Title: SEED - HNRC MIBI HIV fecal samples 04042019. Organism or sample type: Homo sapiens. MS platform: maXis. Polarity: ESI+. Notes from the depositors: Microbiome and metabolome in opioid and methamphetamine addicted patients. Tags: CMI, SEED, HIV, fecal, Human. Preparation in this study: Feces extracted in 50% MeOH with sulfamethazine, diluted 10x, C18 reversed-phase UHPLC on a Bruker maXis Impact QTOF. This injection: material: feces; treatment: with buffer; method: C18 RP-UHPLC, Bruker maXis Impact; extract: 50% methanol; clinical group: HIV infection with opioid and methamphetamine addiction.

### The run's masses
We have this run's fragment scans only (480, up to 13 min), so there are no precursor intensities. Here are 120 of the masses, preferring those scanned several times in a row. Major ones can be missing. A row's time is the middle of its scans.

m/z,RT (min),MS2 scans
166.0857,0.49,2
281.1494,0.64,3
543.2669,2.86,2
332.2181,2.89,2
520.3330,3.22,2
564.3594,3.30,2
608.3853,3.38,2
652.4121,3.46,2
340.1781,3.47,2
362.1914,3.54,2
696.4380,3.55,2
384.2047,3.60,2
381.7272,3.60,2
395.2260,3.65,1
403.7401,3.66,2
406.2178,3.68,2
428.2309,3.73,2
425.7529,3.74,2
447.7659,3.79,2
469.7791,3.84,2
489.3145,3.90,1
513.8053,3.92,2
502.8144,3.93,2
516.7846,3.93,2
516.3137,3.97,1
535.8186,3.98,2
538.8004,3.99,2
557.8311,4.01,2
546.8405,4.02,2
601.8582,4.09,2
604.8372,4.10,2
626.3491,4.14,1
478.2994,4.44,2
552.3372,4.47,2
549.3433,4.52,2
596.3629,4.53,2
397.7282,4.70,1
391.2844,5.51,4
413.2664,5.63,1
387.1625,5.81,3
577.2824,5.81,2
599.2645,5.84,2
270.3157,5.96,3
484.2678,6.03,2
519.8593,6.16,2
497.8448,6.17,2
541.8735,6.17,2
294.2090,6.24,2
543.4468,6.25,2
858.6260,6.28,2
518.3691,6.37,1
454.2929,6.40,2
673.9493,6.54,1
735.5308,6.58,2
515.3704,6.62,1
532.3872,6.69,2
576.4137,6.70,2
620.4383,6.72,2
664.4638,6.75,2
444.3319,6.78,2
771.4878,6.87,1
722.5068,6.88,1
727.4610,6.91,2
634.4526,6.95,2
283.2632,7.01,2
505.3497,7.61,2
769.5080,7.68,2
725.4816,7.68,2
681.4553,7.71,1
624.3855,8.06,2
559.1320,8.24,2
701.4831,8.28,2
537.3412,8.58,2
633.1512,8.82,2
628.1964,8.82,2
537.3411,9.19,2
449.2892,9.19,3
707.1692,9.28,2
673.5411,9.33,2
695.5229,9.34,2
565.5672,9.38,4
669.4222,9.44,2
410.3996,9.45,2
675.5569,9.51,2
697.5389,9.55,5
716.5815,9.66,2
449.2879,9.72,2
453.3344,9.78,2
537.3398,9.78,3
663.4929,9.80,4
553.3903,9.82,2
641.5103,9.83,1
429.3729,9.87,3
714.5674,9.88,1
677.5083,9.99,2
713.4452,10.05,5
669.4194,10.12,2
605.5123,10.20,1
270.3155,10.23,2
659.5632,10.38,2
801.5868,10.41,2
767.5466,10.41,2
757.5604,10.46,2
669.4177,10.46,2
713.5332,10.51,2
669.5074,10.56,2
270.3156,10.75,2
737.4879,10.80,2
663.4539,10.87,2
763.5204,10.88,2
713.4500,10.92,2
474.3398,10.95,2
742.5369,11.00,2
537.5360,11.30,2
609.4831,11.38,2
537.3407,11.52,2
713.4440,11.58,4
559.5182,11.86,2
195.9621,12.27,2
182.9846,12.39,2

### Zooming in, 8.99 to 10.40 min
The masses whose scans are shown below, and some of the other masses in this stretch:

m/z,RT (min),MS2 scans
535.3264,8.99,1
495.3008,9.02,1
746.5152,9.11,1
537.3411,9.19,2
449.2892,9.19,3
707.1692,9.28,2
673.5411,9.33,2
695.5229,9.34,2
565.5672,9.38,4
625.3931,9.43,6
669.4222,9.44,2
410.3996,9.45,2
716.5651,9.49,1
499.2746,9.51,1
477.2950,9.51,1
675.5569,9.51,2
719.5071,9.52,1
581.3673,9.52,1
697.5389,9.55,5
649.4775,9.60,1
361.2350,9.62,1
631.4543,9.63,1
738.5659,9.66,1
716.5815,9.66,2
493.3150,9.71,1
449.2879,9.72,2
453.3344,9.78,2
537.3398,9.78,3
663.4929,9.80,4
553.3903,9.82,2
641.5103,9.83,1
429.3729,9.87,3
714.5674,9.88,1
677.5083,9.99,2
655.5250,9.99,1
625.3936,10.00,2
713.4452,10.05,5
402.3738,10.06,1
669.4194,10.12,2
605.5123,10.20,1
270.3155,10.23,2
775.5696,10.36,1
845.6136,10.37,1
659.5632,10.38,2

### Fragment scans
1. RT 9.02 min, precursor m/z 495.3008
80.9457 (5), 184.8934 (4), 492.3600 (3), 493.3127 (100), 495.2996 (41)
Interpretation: Best ion formula, uncertain: C33H39N2O2+. This scan alone may not settle the call. Some main peaks are unassigned, so the spectrum may be mixed.

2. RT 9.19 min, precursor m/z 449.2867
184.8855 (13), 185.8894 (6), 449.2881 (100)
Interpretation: Best ion formula, uncertain: C24H42NaO6+. This ion alone may not settle the call.

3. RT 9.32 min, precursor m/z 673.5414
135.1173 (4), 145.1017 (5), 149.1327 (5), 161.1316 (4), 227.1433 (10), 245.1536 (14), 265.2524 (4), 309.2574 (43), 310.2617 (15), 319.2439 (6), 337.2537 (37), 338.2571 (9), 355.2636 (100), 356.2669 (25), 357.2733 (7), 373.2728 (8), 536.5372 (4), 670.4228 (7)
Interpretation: C42H73O6+; most likely C42H72O6 as [M+H]+. No structure assigned.

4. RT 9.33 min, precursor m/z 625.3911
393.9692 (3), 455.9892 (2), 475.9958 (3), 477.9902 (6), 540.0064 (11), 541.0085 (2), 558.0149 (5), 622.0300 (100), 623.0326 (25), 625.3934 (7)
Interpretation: The ion is C32H58NaO10+. This ion alone may not settle the call. Some main peaks are unassigned, so the spectrum may be mixed.

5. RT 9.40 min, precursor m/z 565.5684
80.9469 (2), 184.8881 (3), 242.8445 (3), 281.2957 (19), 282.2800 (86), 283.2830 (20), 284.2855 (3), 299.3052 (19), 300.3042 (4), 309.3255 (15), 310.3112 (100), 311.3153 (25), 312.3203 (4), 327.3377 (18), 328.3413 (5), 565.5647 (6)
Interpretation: Best ion formula, uncertain: C36H73N2O2+. The call may need more than this one scan.

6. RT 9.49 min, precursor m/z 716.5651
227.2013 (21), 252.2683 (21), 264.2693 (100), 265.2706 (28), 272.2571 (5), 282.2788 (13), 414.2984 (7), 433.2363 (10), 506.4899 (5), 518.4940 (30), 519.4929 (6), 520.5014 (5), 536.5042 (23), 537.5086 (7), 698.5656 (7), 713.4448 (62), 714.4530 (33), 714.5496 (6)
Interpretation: Best ion formula, uncertain: C40H78NO9+.

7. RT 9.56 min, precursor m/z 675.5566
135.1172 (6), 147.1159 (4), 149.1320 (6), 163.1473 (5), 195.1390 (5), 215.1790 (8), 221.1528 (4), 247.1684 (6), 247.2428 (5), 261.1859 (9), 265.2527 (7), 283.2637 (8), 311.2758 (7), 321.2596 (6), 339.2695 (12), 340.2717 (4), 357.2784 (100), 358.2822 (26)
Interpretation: Best ion formula, uncertain: C42H75O6+. This scan alone may not settle the call.
Assigned peaks: 135.1172 = C10H15+ | 149.1320 = C11H17+ | 163.1473 = C12H19+ | 215.1790 = C16H23+ | 247.1684 = C16H23O2+ | 357.2784 = C24H37O2+

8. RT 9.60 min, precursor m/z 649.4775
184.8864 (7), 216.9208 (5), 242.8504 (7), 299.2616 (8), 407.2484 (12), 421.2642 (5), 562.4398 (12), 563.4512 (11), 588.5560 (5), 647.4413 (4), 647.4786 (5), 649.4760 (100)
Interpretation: The ion is C35H66N2NaO7+. This scan alone may not settle the call.

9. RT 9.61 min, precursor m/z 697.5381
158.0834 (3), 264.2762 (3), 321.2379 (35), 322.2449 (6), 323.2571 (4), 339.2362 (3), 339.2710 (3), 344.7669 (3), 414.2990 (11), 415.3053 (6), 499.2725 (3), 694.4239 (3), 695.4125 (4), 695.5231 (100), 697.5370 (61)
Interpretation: Best ion formula, uncertain: C42H74NaO6+.

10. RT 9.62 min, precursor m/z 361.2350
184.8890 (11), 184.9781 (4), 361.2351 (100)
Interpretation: Best ion formula, uncertain: C20H34NaO4+. This scan alone may not settle the call.

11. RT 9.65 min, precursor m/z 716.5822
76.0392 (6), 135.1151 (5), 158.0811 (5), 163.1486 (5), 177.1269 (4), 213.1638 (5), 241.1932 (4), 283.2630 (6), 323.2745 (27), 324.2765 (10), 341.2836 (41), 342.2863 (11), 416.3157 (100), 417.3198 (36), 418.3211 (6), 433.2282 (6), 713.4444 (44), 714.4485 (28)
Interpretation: Best ion formula, uncertain: C44H78NO6+.
Ranked candidates for C44H77NO6 [M+H]+: CCCCCCC(O)CCCCCCCCCCC(=O)OC1CCC2(C)C(CCC3C2CCC2(C)C(C(C)CCC(=O)NCC(=O)O)CCC32)C1 (in silico), p=0.18 | not listed, p=0.82
Assigned peaks: 76.0392 = C2H6NO2+ | 158.0811 = C7H12NO3+ | 163.1486 = C12H19+ | 177.1269 = C12H17O+ | 213.1638 = C16H21+ | 283.2630 = C18H35O2+ | 341.2836 = C24H37O+ | 416.3157 = C26H42NO3+

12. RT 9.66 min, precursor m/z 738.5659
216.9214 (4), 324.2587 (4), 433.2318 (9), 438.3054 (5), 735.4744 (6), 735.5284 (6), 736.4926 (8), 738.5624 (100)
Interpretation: Best ion formula, uncertain: C44H77NNaO6+. This ion alone may not settle the call.

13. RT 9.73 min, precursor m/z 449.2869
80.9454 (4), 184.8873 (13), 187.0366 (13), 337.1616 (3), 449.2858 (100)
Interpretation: Best ion formula, uncertain: C24H42NaO6+. This ion alone may not settle the call.

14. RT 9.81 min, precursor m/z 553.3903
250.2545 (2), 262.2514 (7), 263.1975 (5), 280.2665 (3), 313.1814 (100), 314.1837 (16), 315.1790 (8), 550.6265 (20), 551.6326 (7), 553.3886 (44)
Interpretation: Best ion formula, uncertain: C30H58NaO5S+.
Ranked candidates for C30H58O5S [M+Na]+: Didodecyl 3,3'-sulphinylbispropionate, CCCCCCCCCCCCOC(=O)CC[S+]([O-])CCC(=O)OCCCCCCCCCCCC, p=0.37 | not listed, p=0.63
Assigned peaks: 263.1975 = C15H28NaO2+ | 313.1814 = C17H29O3S+ | 553.3886 = C30H58NaO5S+ precursor

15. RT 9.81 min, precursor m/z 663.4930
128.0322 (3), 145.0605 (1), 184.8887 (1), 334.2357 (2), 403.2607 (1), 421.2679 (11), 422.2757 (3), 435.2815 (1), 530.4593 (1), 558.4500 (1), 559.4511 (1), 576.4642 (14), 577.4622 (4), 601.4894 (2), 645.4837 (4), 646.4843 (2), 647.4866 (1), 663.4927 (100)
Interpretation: The ion is C36H68N2NaO7+. This scan alone may not settle the call.

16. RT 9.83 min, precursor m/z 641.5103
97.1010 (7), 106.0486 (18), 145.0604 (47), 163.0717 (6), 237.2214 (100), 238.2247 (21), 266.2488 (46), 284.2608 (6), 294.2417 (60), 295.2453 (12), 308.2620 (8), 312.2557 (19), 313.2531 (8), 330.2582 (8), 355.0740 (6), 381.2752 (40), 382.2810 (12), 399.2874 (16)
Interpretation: C36H69N2O7+; most likely C36H68N2O7 as [M+H]+. No structure assigned. Likely class: Carboxylic acids and derivatives.
Ranked candidates for C36H68N2O7 [M+H]+: Topostin D (D640), CCCCCCCCCCCCCC(CC(=O)NCC(=O)NC(CO)C(=O)O)OC(=O)CCCCCCCCCCCC(C)C, p=0.21 | CC(C)CCCCCCCCCCCC(=O)OC(CCCCCCCCCCC(C)C)CC(=O)NCC(=O)NC(CO)C(=O)O, p=0.20 | NAGlySer 15:0/16:0, CCCCCCCCCCCCCCC(=O)OC(CCCCCCCC)CCCCCCC(=O)NCC(=O)NC(CO)C(=O)O, p=0.13 | not listed, p=0.46
Assigned peaks: 97.1010 = C7H13+ | 106.0486 = C3H8NO3+ | 145.0604 = C5H9N2O3+ | 163.0717 = C5H11N2O4+ | 237.2214 = C16H29O+ | 294.2417 = C18H32NO2+ | 312.2557 = C21H32N2+•

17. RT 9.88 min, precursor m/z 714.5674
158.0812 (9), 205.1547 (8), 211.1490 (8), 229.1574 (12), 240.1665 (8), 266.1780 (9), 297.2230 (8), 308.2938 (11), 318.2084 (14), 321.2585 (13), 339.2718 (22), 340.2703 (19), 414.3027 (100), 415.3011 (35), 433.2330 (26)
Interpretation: Best ion formula, uncertain: C44H76NO6+. This scan alone may not settle the call.

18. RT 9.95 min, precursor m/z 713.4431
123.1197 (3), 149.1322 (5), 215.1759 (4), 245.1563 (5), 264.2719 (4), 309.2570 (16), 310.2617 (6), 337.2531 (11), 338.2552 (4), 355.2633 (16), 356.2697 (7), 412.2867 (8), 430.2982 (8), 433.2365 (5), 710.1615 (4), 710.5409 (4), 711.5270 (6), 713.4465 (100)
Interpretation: Best ion formula, uncertain: C36H66NaO12+. This ion alone may not settle the call.

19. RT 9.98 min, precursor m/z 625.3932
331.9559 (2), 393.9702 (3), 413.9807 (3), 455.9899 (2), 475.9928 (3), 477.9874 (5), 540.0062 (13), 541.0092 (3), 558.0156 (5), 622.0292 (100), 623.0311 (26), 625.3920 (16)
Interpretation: Best ion formula, uncertain: C32H58NaO10+. This ion alone may not settle the call. Some main peaks are unassigned, so the spectrum may be mixed.

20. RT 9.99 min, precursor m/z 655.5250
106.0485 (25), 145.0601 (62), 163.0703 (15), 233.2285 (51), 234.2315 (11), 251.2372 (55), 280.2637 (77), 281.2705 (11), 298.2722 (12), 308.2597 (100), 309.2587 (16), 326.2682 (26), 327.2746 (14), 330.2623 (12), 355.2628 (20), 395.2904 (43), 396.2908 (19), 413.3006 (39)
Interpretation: C37H71N2O7+; most likely C37H70N2O7 as [M+H]+. No structure assigned.

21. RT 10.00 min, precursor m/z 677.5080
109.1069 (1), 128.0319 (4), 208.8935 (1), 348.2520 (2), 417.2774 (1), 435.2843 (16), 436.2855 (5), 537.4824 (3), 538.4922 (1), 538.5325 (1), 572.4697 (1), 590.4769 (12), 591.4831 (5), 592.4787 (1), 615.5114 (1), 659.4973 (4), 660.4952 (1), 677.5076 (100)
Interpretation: Elutes with scan 20, and the two masses fit one molecule, C37H70N2O7, as [M+H]+ there and [M+Na]+ here. So this ion is probably C37H70N2NaO7+.

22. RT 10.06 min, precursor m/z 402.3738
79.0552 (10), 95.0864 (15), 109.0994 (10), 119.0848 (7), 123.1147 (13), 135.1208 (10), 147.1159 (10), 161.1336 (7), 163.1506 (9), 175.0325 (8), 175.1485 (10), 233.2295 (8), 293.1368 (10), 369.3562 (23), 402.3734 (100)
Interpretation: The ion is C27H48NO+. This scan alone may not settle the call.

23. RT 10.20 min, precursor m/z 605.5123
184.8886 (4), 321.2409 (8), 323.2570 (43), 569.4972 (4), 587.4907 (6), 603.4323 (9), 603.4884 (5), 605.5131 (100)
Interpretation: Tentative formulas, best first: C38H69O5+ 0.08. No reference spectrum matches.

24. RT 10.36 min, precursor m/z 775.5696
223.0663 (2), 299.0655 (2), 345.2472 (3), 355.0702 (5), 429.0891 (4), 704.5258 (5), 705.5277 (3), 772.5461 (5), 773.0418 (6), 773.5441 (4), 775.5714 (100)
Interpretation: Best ion formula, uncertain: C44H80NaO9+. This ion alone may not settle the call.

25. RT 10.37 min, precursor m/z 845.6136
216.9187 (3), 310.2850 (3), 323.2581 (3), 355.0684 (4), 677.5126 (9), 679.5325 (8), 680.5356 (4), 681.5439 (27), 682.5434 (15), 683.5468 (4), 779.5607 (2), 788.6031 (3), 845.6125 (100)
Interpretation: Best ion formula, uncertain: C48H86NaO10+. This ion alone may not settle the call.

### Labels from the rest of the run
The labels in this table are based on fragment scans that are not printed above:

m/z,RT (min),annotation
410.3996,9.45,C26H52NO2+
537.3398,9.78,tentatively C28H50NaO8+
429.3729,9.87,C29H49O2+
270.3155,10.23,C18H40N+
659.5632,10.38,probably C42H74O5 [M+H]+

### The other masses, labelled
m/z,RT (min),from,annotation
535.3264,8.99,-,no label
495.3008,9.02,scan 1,tentatively C33H39N2O2+ (the spectrum may be mixed)
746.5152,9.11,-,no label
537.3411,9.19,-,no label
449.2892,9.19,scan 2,tentatively C24H42NaO6+
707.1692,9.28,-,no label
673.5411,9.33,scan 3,probably C42H72O6 [M+H]+
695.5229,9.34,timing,probably [M+Na]+ of the molecule that gives 673.5411 (C42H72O6)
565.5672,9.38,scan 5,tentatively C36H73N2O2+
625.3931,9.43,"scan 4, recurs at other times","probably C32H58NaO10+ (the spectrum may be mixed) (perhaps background, or a peak's tail)"
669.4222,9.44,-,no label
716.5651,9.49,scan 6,tentatively C40H78NO9+
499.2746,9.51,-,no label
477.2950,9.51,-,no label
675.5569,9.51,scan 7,tentatively C42H75O6+
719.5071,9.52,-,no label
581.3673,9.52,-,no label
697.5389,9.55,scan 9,tentatively C42H74NaO6+
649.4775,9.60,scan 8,probably C35H66N2NaO7+
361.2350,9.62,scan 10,tentatively C20H34NaO4+
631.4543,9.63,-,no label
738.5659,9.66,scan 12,tentatively C44H77NNaO6+
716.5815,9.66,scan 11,tentatively C44H78NO6+
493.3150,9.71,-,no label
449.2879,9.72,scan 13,tentatively C24H42NaO6+
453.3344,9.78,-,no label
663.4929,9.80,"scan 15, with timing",probably [M+Na]+ of the molecule that gives 641.5103 (C36H68N2O7)
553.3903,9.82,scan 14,tentatively C30H58NaO5S+
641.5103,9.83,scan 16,probably C36H68N2O7 [M+H]+
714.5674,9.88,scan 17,tentatively C44H76NO6+
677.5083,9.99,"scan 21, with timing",probably [M+Na]+ of the molecule that gives 655.5250 (C37H70N2O7)
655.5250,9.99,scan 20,probably C37H70N2O7 [M+H]+
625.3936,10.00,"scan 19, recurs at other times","tentatively C32H58NaO10+ (the spectrum may be mixed) (perhaps background, or a peak's tail)"
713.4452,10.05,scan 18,tentatively C36H66NaO12+
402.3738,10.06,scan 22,probably C27H48NO+
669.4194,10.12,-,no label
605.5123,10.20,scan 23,no label
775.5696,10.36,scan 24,tentatively C44H80NaO9+
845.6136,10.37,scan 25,tentatively C48H86NaO10+

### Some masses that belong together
- At 9.33 min, 2 masses probably come from one molecule, C42H72O6: 673.5411 [M+H]+ and 695.5229 [M+Na]+.
- At 9.83 min, 2 masses probably come from one molecule, C36H68N2O7: 641.5103 [M+H]+ and 663.4929 [M+Na]+.
- At 9.99 min, 2 masses probably come from one molecule, C37H70N2O7: 655.5250 [M+H]+ and 677.5083 [M+Na]+.